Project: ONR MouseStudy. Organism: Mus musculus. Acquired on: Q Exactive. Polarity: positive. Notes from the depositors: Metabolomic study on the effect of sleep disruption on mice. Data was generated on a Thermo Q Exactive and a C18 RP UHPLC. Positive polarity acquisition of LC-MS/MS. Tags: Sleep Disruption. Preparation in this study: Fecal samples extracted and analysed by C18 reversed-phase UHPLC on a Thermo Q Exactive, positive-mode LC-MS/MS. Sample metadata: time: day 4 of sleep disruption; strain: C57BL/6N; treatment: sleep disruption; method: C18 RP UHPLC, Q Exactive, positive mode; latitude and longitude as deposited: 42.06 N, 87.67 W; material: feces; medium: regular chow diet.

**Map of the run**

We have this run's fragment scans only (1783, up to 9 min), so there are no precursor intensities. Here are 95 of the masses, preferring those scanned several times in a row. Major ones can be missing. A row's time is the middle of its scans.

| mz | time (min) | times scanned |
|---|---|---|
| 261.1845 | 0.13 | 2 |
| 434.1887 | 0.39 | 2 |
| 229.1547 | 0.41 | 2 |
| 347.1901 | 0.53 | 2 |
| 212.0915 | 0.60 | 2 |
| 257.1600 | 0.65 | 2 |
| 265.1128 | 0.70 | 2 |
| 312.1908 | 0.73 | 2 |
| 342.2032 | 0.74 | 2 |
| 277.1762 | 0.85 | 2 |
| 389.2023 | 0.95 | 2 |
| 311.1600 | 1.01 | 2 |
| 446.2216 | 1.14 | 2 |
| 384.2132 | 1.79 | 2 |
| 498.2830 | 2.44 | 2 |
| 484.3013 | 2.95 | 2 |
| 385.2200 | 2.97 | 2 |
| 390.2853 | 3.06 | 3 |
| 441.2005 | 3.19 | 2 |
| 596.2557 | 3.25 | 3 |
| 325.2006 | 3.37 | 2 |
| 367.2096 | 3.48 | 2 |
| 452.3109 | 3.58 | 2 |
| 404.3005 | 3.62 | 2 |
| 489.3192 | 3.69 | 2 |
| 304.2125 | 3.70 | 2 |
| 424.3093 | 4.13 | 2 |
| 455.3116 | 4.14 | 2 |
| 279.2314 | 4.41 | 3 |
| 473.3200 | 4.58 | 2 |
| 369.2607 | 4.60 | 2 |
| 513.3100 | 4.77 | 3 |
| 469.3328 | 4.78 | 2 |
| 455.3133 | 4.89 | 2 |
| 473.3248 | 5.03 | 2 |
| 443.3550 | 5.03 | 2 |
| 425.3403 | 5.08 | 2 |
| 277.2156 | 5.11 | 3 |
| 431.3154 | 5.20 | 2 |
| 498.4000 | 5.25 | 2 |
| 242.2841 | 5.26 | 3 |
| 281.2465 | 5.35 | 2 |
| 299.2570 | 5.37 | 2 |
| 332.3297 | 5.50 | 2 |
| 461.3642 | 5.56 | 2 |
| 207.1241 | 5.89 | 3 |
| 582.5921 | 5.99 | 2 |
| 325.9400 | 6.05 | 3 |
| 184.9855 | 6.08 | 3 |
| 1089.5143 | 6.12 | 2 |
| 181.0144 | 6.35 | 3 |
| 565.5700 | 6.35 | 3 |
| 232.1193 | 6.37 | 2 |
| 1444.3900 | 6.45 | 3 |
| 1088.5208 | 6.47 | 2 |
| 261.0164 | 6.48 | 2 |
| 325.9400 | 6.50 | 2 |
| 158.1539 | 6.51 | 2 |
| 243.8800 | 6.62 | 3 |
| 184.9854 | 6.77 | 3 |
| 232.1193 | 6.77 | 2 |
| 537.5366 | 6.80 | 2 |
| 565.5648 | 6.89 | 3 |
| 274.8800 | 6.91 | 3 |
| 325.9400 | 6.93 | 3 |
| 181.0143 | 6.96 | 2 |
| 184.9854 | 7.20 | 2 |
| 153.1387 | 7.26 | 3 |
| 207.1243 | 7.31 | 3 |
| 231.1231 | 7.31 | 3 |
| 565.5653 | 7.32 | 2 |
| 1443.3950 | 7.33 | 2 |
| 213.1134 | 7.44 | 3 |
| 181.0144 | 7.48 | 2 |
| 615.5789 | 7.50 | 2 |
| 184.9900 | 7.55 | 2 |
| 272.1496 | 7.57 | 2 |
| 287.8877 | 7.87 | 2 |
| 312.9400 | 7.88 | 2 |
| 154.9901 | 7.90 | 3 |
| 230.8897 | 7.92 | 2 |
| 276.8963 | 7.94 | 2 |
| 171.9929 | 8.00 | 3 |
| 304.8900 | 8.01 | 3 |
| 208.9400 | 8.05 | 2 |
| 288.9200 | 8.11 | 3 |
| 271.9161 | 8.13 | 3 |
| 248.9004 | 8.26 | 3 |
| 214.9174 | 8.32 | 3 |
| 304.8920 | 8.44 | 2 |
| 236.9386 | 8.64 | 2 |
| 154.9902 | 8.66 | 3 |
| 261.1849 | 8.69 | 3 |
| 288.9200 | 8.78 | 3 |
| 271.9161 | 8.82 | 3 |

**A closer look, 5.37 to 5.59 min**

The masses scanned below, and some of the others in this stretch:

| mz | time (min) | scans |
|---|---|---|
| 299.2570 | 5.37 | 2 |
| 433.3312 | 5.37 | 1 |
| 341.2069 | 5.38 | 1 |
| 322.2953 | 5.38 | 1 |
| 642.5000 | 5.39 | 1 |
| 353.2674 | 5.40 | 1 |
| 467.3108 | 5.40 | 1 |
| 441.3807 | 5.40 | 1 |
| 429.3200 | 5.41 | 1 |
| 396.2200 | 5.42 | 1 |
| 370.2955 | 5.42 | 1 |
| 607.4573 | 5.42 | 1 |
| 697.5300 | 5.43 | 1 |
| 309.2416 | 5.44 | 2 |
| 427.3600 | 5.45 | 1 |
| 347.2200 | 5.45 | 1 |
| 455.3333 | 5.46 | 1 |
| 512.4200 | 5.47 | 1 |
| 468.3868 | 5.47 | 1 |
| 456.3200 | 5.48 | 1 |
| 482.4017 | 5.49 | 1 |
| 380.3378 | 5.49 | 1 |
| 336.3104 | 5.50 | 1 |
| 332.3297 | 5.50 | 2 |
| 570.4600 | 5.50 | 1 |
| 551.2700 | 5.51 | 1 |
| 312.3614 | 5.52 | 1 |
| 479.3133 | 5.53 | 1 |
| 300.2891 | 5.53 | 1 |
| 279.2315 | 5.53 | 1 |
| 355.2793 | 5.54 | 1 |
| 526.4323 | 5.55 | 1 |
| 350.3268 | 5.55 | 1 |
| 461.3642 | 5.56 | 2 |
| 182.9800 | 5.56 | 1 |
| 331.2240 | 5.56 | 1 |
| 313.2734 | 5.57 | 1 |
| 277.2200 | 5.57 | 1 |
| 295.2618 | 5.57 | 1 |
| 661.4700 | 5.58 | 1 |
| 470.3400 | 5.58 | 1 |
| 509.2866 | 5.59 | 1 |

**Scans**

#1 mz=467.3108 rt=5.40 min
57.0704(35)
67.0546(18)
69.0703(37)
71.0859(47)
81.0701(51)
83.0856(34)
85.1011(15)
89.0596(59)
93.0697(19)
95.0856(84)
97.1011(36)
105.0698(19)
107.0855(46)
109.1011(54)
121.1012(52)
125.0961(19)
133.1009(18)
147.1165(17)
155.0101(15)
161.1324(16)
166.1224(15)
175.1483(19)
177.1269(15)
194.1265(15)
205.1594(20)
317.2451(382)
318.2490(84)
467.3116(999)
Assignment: Fragments with one fitting formula: 109.1011 C8H13+, 107.0855 C8H11+, 105.0698 C8H9+, 97.1011 C7H13+, 95.0856 C7H11+, 89.0596 C4H9O2+, 83.0856 C6H11+, 81.0701 C6H9+, 71.0859 C5H11+, 69.0703 C5H9+, 57.0704 C4H9+. Often a marker: 89.0596 (polyethylene glycol unit); isomers are possible. Ranked ion formulas (unconfirmed): C25H43N2O6+, score 0.33.

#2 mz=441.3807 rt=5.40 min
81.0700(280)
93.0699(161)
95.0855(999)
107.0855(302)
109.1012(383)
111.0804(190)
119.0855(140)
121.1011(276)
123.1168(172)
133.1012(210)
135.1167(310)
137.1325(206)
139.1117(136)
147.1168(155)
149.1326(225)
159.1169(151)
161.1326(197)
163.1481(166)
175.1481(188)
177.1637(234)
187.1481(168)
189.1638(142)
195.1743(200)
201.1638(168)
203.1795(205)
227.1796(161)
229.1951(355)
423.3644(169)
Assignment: Fragments with one fitting formula: 163.1481 C12H19+, 161.1326 C12H17+, 159.1169 C12H15+, 149.1326 C11H17+, 147.1168 C11H15+, 137.1325 C10H17+, 135.1167 C10H15+, 133.1012 C10H13+, 123.1168 C9H15+, 119.0855 C9H11+, 109.1012 C8H13+, 107.0855 C8H11+, 95.0855 C7H11+, 93.0699 C7H9+, 81.0700 C6H9+. Ranked ion formulas (unconfirmed): C24H49N4O3+, score 0.14.

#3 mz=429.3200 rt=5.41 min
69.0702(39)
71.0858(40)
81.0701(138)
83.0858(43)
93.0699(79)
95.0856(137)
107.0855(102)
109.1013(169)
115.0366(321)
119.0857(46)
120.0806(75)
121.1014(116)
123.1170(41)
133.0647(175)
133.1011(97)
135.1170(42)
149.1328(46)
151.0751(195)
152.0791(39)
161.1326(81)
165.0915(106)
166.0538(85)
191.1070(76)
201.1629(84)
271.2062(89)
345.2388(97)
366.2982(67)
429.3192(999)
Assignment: Fragments with one fitting formula: 161.1326 C12H17+, 149.1328 C11H17+, 135.1170 C10H15+, 133.1011 C10H13+, 123.1170 C9H15+, 120.0806 C8H10N+, 119.0857 C9H11+, 109.1013 C8H13+, 107.0855 C8H11+, 95.0856 C7H11+, 93.0699 C7H9+, 83.0858 C6H11+, 81.0701 C6H9+, 71.0858 C5H11+, 69.0702 C5H9+. Often a marker: 120.0806 (phenylalanine immonium); isomers are possible.

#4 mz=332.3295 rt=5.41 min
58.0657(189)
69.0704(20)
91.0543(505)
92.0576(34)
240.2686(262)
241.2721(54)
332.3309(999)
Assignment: Likely Benzyl-dimethyl-tetradecylammonium, CCCCCCCCCCCCCC[N+](C)(C)Cc1ccccc1 or a close isomer (C23H42N, [M]+). (p = 0.82). Class: Benzene and substituted derivatives.
Peak formulas, by exact mass:
  m/z 332.3309 precursor
  m/z 240.2686 C16H34N+ loss of C7H8
  m/z 91.0543 C7H7+
  m/z 58.0657 C3H8N+

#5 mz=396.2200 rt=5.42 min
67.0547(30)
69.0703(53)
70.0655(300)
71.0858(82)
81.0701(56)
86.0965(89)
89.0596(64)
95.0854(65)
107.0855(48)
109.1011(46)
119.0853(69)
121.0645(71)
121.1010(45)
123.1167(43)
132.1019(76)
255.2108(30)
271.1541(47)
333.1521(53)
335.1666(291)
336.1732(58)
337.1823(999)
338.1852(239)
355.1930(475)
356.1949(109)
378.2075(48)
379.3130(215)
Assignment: Ranked ion formulas (unconfirmed): C21H34NO4S+, score 0.75. The first would be C21H33NO4S as [M+H]+. If C21H34NO4S+: peaks explained: 378.2075 C21H32NO3S+, 355.1930 C19H31O4S+, 337.1823 C19H29O3S+, 335.1666 C19H27O3S+, 333.1521 C19H25O3S+, 132.1019 C6H14NO2+, 123.1167 C9H15+, 121.0645 C8H9O+, 119.0853 C9H11+, 109.1011 C8H13+, 107.0855 C8H11+, 95.0854 C7H11+, 86.0965 C5H12N+, 81.0701 C6H9+, 71.0858 C5H11+, 70.0655 C4H8N+, 69.0703 C5H9+.

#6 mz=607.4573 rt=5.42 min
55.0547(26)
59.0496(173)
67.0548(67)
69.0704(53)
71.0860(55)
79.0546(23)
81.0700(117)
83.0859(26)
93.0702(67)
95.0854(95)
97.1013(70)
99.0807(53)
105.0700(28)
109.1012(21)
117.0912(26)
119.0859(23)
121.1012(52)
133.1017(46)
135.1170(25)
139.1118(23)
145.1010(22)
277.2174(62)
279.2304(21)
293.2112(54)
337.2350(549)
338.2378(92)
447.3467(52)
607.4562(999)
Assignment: Best ion formula, uncertain: C34H64NaO7+.
Peak formulas, by exact mass:
  m/z 607.4562 precursor
  m/z 447.3467 C26H48NaO4+
  m/z 337.2350 C18H34NaO4+
  m/z 293.2112 C18H29O3+
  m/z 277.2174 C18H29O2+
  m/z 139.1118 C9H15O+
  m/z 135.1170 C10H15+
  m/z 133.1017 C10H13+
  m/z 119.0859 C9H11+
  m/z 117.0912 C6H13O2+
  m/z 105.0700 C8H9+
  m/z 99.0807 C6H11O+
  m/z 97.1013 C7H13+
  m/z 95.0854 C7H11+
  m/z 93.0702 C7H9+
  m/z 83.0859 C6H11+
  m/z 81.0700 C6H9+
  m/z 79.0546 C6H7+
  m/z 71.0860 C5H11+
  m/z 69.0704 C5H9+
  m/z 67.0548 C5H7+
  m/z 59.0496 C3H7O+
  m/z 55.0547 C4H7+

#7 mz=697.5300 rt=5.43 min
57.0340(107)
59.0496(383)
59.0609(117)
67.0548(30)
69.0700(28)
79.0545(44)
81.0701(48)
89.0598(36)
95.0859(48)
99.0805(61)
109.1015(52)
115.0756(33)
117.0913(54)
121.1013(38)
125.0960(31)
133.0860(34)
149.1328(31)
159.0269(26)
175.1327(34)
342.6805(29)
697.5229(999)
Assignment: Fragments with one fitting formula: 149.1328 C11H17+, 109.1015 C8H13+, 95.0859 C7H11+, 89.0598 C4H9O2+, 81.0701 C6H9+, 79.0545 C6H7+, 69.0700 C5H9+, 67.0548 C5H7+, 59.0609 C2H7N2+, 59.0496 C3H7O+, 57.0340 C3H5O+.

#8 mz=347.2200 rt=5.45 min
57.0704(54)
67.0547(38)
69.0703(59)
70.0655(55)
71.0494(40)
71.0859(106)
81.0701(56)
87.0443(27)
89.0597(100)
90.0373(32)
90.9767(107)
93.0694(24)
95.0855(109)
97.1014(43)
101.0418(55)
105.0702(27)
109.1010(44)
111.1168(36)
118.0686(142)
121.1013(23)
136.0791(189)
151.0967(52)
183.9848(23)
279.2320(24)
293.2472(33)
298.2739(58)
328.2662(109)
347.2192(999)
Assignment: Fragments with one fitting formula: 111.1168 C8H15+, 109.1010 C8H13+, 105.0702 C8H9+, 97.1014 C7H13+, 95.0855 C7H11+, 93.0694 C7H9+, 89.0597 C4H9O2+, 87.0443 C4H7O2+, 81.0701 C6H9+, 71.0859 C5H11+, 70.0655 C4H8N+, 69.0703 C5H9+, 67.0547 C5H7+, 57.0704 C4H9+. Often a marker: 89.0597 (polyethylene glycol unit), 70.0655 (proline immonium); isomers are possible.

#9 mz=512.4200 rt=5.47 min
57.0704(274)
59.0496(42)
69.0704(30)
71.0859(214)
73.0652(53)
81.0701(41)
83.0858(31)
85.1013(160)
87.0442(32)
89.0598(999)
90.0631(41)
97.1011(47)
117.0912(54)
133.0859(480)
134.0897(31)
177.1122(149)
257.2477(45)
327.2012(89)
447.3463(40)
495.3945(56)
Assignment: [M+NH4]+ of C26H54O8; a weak lead is Dodecylheptaglycol, CCCCCCCCCCCCOCCOCCOCCOCCOCCOCCOCCO or something close to it. (p = 0.53). Class: Organooxygen compounds.
Peak formulas, by exact mass:
  m/z 327.2012 C14H31O8+
  m/z 257.2477 C16H33O2+
  m/z 177.1122 C8H17O4+
  m/z 133.0859 C6H13O3+
  m/z 117.0912 C6H13O2+
  m/z 97.1011 C7H13+
  m/z 89.0598 C4H9O2+
  m/z 85.1013 C6H13+
  m/z 81.0701 C6H9+
  m/z 73.0652 C4H9O+
  m/z 71.0859 C5H11+
  m/z 59.0496 C3H7O+
  m/z 57.0704 C4H9+

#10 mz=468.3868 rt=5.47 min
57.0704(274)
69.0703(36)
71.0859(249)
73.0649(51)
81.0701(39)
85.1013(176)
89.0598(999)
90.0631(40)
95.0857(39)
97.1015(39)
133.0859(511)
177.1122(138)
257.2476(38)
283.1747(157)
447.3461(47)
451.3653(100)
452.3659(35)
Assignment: [M+NH4]+ of C24H50O7; a weak lead is Hexaethylene glycol monododecyl ether, CCCCCCCCCCCCOCCOCCOCCOCCOCCOCCO or something close to it. (p = 0.57). Class: Organooxygen compounds.
Peak formulas, by exact mass:
  m/z 451.3653 C24H51O7+ loss of NH3
  m/z 283.1747 C12H27O7+
  m/z 85.1013 C6H13+
  m/z 73.0649 C4H9O+
  m/z 71.0859 C5H11+
  m/z 57.0704 C4H9+

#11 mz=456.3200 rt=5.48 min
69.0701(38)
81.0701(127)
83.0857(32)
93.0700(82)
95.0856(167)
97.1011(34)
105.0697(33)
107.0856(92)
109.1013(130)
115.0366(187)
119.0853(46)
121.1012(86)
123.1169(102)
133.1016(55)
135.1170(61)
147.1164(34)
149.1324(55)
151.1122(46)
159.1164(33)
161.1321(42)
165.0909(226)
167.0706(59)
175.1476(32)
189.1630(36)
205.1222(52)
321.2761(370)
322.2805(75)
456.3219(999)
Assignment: Fragments with one fitting formula: 161.1321 C12H17+, 159.1164 C12H15+, 151.1122 C10H15O+, 149.1324 C11H17+, 147.1164 C11H15+, 135.1170 C10H15+, 133.1016 C10H13+, 123.1169 C9H15+, 119.0853 C9H11+, 109.1013 C8H13+, 107.0856 C8H11+, 105.0697 C8H9+, 97.1011 C7H13+, 95.0856 C7H11+, 93.0700 C7H9+, 83.0857 C6H11+, 81.0701 C6H9+, 69.0701 C5H9+.

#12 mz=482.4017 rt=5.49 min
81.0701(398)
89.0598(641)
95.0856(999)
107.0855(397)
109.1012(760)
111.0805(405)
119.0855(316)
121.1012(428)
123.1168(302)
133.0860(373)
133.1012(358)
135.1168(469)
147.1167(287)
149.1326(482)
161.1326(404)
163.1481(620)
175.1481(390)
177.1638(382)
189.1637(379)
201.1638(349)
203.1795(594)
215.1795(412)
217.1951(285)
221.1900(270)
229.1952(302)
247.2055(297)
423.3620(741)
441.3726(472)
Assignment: Best ion formula, uncertain: C25H56NO7+. (p = 0.89). Class: Organooxygen compounds. A better scan would help confirm this.
Peak formulas, by exact mass:
  m/z 247.2055 C17H27O+
  m/z 229.1952 C17H25+
  m/z 221.1900 C15H25O+
  m/z 217.1951 C16H25+
  m/z 215.1795 C16H23+
  m/z 203.1795 C15H23+
  m/z 201.1638 C15H21+
  m/z 189.1637 C14H21+
  m/z 177.1638 C13H21+
  m/z 175.1481 C13H19+
  m/z 163.1481 C12H19+
  m/z 161.1326 C12H17+
  m/z 149.1326 C11H17+
  m/z 147.1167 C11H15+
  m/z 135.1168 C10H15+
  m/z 133.1012 C10H13+
  m/z 123.1168 C9H15+
  m/z 119.0855 C9H11+
  m/z 111.0805 C7H11O+
  m/z 109.1012 C8H13+
  m/z 107.0855 C8H11+
  m/z 95.0856 C7H11+
  m/z 81.0701 C6H9+

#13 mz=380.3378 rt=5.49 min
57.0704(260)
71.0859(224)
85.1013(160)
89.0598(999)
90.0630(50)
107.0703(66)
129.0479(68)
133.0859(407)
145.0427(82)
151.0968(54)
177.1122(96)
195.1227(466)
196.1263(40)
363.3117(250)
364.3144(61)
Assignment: Likely 3,6,9,12-Tetraoxatetracosan-1-ol, CCCCCCCCCCCCOCCOCCOCCOCCO or a close isomer (C20H42O5, [M+NH4]+). (p = 0.79). Class: Organooxygen compounds.
Peak formulas, by exact mass:
  m/z 363.3117 C20H43O5+ loss of NH3
  m/z 195.1227 C8H19O5+
  m/z 151.0968 C6H15O4+
  m/z 107.0703 C4H11O3+
  m/z 85.1013 C6H13+
  m/z 71.0859 C5H11+
  m/z 57.0704 C4H9+

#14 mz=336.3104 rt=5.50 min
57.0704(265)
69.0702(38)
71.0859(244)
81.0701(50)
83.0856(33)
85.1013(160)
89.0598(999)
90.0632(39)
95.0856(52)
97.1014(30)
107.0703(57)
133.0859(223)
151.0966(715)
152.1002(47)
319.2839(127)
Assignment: Likely Triethylene Glycol Monododecyl Ether, CCCCCCCCCCCCOCCOCCOCCO or a close isomer (C18H38O4, [M+NH4]+). (p = 0.79). Class: Organooxygen compounds.
Peak formulas, by exact mass:
  m/z 319.2839 C18H39O4+ loss of NH3
  m/z 151.0966 C6H15O4+
  m/z 107.0703 C4H11O3+
  m/z 95.0856 C7H11+
  m/z 85.1013 C6H13+
  m/z 81.0701 C6H9+
  m/z 71.0859 C5H11+
  m/z 57.0704 C4H9+

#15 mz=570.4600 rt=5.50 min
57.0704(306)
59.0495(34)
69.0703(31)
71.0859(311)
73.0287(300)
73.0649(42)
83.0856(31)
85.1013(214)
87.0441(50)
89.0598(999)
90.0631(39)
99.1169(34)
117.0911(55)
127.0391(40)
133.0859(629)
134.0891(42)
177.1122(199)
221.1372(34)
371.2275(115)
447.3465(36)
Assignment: [M+NH4]+ of C29H60O9; a weak lead is CCCCCCCCCCCCCOCCOCCOCCOCCOCCOCCOCCOCCO or something close to it. (p = 0.53). Class: Organooxygen compounds.
Peak formulas, by exact mass:
  m/z 371.2275 C16H35O9+
  m/z 177.1122 C8H17O4+
  m/z 133.0859 C6H13O3+
  m/z 127.0391 C6H7O3+
  m/z 117.0911 C6H13O2+
  m/z 89.0598 C4H9O2+
  m/z 87.0441 C4H7O2+
  m/z 85.1013 C6H13+
  m/z 73.0649 C4H9O+
  m/z 73.0287 C3H5O2+
  m/z 71.0859 C5H11+
  m/z 57.0704 C4H9+

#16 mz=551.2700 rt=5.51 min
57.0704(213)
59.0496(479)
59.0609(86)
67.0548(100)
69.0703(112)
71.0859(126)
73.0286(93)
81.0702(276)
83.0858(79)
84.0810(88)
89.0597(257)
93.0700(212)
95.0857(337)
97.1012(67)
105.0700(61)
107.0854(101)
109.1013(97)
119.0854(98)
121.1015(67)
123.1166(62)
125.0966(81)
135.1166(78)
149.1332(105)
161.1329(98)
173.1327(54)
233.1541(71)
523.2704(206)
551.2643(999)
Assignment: Fragments with one fitting formula: 173.1327 C13H17+, 161.1329 C12H17+, 149.1332 C11H17+, 135.1166 C10H15+, 125.0966 C8H13O+, 123.1166 C9H15+, 119.0854 C9H11+, 109.1013 C8H13+, 107.0854 C8H11+, 105.0700 C8H9+, 97.1012 C7H13+, 95.0857 C7H11+, 93.0700 C7H9+, 89.0597 C4H9O2+, 84.0810 C5H10N+, 83.0858 C6H11+, 81.0702 C6H9+, 73.0286 C3H5O2+, 71.0859 C5H11+, 69.0703 C5H9+, 67.0548 C5H7+, 59.0609 C2H7N2+, 59.0496 C3H7O+, 57.0704 C4H9+. Often a marker: 89.0597 (polyethylene glycol unit), 84.0810 (lysine or pipecolate immonium); isomers are possible.

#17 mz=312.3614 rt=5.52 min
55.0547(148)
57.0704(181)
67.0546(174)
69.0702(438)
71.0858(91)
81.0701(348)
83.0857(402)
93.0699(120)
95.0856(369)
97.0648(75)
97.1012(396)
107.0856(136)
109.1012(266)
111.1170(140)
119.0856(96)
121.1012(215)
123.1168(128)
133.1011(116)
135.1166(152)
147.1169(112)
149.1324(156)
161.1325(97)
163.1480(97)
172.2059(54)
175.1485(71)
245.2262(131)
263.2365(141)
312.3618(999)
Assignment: Best ion formula, uncertain: C21H46N+. A better scan would help confirm this.

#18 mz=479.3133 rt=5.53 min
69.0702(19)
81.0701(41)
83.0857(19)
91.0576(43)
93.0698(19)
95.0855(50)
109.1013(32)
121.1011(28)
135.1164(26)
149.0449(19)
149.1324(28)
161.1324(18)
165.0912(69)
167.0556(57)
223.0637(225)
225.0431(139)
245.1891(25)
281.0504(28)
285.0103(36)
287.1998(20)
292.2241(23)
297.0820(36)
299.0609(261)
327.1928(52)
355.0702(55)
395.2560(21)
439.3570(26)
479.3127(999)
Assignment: Fragments with one fitting formula: 161.1324 C12H17+, 149.1324 C11H17+, 135.1164 C10H15+, 109.1013 C8H13+, 95.0855 C7H11+, 93.0698 C7H9+, 83.0857 C6H11+, 81.0701 C6H9+, 69.0702 C5H9+.

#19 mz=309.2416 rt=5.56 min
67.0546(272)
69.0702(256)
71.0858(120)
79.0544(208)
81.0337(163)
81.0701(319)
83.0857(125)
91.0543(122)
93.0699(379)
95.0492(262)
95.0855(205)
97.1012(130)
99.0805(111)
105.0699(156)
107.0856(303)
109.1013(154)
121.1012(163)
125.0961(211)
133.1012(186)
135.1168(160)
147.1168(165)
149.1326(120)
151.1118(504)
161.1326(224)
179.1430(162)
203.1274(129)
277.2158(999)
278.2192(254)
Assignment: Likely the lipid FA 18:3;O methyl ester (C19H32O3, [M+H]+). (p = 0.75).
Peak formulas, by exact mass:
  m/z 277.2158 C18H29O2+ loss of CH4O
  m/z 179.1430 C12H19O+
  m/z 161.1326 C12H17+
  m/z 151.1118 C10H15O+
  m/z 149.1326 C11H17+
  m/z 147.1168 C11H15+
  m/z 135.1168 C10H15+
  m/z 133.1012 C10H13+
  m/z 125.0961 C8H13O+
  m/z 109.1013 C8H13+
  m/z 107.0856 C8H11+
  m/z 105.0699 C8H9+
  m/z 99.0805 C6H11O+
  m/z 97.1012 C7H13+
  m/z 95.0855 C7H11+
  m/z 95.0492 C6H7O+
  m/z 93.0699 C7H9+
  m/z 91.0543 C7H7+
  m/z 83.0857 C6H11+
  m/z 81.0701 C6H9+
  m/z 81.0337 C5H5O+
  m/z 79.0544 C6H7+
  m/z 71.0858 C5H11+
  m/z 69.0702 C5H9+
  m/z 67.0546 C5H7+

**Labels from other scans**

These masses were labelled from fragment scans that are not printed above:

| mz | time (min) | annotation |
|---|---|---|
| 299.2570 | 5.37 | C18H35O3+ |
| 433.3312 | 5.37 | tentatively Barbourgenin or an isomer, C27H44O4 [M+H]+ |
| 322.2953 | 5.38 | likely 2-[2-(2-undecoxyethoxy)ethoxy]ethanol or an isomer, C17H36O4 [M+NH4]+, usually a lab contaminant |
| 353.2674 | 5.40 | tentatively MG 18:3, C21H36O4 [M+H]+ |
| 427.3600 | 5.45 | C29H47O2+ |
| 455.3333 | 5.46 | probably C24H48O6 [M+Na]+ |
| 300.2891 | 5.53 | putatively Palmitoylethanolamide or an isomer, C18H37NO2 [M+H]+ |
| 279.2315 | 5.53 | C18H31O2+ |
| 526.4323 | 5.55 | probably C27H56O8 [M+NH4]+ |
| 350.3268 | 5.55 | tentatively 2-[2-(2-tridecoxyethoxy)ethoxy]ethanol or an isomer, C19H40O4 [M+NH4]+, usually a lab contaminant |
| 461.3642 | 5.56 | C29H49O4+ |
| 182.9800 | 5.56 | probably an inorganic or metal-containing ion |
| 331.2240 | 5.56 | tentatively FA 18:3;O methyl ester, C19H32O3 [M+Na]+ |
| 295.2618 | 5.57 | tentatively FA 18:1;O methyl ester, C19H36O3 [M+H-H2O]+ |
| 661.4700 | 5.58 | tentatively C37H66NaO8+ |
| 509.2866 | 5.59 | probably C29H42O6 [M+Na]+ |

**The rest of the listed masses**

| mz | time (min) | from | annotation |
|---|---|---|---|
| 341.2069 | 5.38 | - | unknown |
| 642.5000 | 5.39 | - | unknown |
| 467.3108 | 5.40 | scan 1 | unknown |
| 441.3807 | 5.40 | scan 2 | unknown |
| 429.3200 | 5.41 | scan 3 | unknown |
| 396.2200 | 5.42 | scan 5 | unknown |
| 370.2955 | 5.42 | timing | probably [M+NH4]+ of the molecule that gives 353.2674 (tentatively MG 18:3) |
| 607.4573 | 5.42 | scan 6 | tentatively C34H64NaO7+ |
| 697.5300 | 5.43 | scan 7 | unknown |
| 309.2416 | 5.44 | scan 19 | likely FA 18:3;O methyl ester, C19H32O3 [M+H]+ |
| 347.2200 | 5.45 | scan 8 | unknown |
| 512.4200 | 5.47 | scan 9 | tentatively Dodecylheptaglycol or an isomer, C26H54O8 [M+NH4]+, usually a lab contaminant |
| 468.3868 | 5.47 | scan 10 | tentatively Hexaethylene glycol monododecyl ether or an isomer, C24H50O7 [M+NH4]+, usually a lab contaminant |
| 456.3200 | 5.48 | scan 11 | unknown |
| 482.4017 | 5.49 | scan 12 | tentatively C25H56NO7+ |
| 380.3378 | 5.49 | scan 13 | likely 3,6,9,12-Tetraoxatetracosan-1-ol or an isomer, C20H42O5 [M+NH4]+, usually a lab contaminant |
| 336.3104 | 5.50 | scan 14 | likely Triethylene Glycol Monododecyl Ether or an isomer, C18H38O4 [M+NH4]+, usually a lab contaminant |
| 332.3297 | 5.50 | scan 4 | likely Benzyl-dimethyl-tetradecylammonium or an isomer, C23H42N [M]+, usually a lab contaminant |
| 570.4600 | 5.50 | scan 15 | tentatively CCCCCCCCCCCCCOCCOCCOCCOCCOCCOCCOCCOCCO or an isomer, C29H60O9 [M+NH4]+, usually a lab contaminant |
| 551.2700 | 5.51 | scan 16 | unknown |
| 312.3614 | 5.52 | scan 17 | tentatively C21H46N+ |
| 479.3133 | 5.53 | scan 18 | unknown |
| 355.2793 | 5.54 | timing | probably [M+Na]+ of the molecule that gives 350.3268 (tentatively 2-[2-(2-tridecoxyethoxy)ethoxy]ethanol or an isomer), usually a lab contaminant |
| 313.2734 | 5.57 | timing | probably [M+H]+ of the molecule that gives 295.2618 (tentatively FA 18:1;O methyl ester) |
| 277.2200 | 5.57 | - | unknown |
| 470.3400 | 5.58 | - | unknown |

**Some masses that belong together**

- At 5.40 min, 2 masses probably come from one molecule, tentatively MG 18:3 (C21H36O4): 353.2674 [M+H]+ and 370.2955 [M+NH4]+.
- At 5.55 min, 2 masses probably come from one molecule, tentatively 2-[2-(2-tridecoxyethoxy)ethoxy]ethanol or an isomer (C19H40O4), usually a lab contaminant: 350.3268 [M+NH4]+ and 355.2793 [M+Na]+.
- At 5.57 min, 2 masses probably come from one molecule, tentatively FA 18:1;O methyl ester (C19H36O3): 295.2618 [M+H-H2O]+ and 313.2734 [M+H]+.